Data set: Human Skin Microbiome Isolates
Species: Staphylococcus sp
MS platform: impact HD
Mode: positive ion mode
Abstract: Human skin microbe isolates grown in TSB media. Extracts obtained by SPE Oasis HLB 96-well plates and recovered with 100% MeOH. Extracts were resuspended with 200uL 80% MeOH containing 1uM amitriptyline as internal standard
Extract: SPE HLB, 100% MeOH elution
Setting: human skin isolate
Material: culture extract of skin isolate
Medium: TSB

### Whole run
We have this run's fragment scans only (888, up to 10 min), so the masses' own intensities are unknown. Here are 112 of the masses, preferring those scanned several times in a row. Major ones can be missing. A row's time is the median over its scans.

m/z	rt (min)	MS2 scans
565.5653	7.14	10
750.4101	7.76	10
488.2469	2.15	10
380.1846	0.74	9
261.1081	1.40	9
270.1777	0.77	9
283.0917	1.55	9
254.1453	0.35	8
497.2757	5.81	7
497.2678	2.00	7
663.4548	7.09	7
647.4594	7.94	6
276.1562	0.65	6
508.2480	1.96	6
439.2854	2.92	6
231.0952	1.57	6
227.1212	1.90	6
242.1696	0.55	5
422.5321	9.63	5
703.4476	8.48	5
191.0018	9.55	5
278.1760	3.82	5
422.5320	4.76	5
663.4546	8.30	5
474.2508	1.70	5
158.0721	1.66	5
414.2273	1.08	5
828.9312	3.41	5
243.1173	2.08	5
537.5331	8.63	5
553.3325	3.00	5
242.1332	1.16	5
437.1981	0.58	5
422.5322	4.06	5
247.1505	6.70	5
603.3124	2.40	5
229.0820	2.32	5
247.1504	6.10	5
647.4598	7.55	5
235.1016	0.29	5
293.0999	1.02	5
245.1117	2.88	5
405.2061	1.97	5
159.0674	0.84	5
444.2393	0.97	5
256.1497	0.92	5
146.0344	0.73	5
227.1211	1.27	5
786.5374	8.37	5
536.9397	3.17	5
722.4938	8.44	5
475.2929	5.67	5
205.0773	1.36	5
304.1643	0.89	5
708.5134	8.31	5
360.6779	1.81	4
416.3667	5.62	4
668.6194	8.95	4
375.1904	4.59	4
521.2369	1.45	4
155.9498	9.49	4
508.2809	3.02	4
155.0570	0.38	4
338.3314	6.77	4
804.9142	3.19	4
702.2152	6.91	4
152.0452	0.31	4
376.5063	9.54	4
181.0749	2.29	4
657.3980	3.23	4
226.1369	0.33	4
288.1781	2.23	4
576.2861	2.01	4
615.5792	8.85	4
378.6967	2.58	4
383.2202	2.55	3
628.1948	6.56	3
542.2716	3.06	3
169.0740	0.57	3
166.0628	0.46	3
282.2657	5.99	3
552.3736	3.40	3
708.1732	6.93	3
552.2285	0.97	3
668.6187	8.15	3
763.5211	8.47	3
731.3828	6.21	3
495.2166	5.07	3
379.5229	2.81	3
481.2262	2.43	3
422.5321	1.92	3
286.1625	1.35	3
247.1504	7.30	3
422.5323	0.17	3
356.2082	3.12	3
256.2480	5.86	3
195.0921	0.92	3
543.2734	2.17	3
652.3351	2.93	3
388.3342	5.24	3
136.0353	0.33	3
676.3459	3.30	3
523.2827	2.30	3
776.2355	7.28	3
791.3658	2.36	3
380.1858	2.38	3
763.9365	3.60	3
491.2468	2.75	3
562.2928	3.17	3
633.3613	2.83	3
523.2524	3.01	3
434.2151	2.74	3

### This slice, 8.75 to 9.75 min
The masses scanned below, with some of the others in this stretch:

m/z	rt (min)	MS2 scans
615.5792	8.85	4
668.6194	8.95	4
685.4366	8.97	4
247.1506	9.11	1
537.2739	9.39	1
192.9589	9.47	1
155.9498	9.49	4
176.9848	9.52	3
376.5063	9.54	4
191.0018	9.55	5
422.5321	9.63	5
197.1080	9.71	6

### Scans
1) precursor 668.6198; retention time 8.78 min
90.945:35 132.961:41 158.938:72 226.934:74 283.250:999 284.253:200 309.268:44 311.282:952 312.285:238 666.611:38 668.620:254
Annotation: Formula candidates: C41H82NO5+, score 0.49. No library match.

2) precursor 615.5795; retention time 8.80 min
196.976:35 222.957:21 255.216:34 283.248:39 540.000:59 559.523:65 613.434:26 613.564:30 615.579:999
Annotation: Best ion formula, uncertain: C38H76N2NaO2+. A better scan would help confirm this.

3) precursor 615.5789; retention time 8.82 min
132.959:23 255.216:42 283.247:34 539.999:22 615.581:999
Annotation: Best ion formula, uncertain: C38H76N2NaO2+. A better scan would help confirm this.

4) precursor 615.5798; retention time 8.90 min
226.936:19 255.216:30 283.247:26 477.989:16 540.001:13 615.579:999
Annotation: Best ion formula, uncertain: C38H76N2NaO2+. A better scan would help confirm this.

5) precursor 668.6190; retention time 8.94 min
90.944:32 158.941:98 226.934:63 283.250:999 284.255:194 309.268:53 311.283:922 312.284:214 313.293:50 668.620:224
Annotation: Formula candidates: C41H82NO5+, score 0.39. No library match.

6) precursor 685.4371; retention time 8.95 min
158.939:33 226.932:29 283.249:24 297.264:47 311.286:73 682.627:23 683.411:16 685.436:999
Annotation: Best ion formula, uncertain: C42H63NaO4P+. Another ion of the same compound would help confirm this.

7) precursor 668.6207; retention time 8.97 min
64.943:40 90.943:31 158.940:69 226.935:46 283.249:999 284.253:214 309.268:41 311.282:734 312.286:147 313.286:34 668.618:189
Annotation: Best ion formula, uncertain: C41H82NO5+. The call may need more than this one scan.

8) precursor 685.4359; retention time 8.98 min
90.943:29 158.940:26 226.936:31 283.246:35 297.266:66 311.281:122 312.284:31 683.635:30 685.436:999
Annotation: Best ion formula, uncertain: C42H63NaO4P+. Another ion of the same compound would help confirm this.

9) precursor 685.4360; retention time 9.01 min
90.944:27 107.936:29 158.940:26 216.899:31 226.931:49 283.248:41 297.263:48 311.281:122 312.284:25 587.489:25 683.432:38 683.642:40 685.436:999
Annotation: Best ion formula, uncertain: C42H63NaO4P+. Another ion of the same compound would help confirm this.

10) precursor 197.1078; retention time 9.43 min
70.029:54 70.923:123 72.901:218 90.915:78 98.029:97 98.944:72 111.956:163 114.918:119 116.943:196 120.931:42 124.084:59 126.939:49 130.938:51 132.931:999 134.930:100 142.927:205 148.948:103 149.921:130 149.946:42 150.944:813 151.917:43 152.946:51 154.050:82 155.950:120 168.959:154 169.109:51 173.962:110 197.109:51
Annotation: No formula scored well. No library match.

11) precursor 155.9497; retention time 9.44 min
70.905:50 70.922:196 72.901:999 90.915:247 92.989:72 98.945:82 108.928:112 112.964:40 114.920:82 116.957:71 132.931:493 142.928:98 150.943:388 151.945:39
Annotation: Reads as inorganic or metal-containing ion. (p = 0.80)

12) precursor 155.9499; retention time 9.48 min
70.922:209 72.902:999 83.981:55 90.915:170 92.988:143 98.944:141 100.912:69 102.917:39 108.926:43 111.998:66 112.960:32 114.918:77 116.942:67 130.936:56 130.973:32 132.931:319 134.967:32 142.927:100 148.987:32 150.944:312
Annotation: Reads as inorganic or metal-containing ion. (p = 0.80)

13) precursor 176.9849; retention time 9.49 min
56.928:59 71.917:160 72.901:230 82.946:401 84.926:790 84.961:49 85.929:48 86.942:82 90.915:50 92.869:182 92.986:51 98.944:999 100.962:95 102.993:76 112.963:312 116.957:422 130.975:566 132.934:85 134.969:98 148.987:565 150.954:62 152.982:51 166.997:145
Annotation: Reads as inorganic or metal-containing ion. (p = 0.80)

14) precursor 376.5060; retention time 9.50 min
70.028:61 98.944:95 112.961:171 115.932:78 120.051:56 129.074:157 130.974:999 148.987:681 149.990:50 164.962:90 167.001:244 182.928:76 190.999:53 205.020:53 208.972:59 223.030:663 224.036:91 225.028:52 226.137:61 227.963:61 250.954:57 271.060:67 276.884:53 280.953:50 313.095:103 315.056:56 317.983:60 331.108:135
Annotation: Reads as inorganic or metal-containing ion. A better scan would help confirm this. (p = 0.70)

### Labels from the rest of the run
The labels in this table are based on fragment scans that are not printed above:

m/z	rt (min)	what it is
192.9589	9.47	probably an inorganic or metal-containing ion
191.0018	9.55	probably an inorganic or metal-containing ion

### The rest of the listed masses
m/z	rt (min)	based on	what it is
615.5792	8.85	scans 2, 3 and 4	tentatively C38H76N2NaO2+
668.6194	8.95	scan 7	tentatively C41H82NO5+
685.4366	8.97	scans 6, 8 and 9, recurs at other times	tentatively C42H63NaO4P+ (perhaps background, or a peak's tail)
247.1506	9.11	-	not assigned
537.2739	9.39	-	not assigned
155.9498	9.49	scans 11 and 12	probably an inorganic or metal-containing ion
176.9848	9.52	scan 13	probably an inorganic or metal-containing ion
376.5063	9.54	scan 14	probably an inorganic or metal-containing ion
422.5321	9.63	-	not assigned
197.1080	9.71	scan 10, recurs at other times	not assigned (perhaps background, or a peak's tail)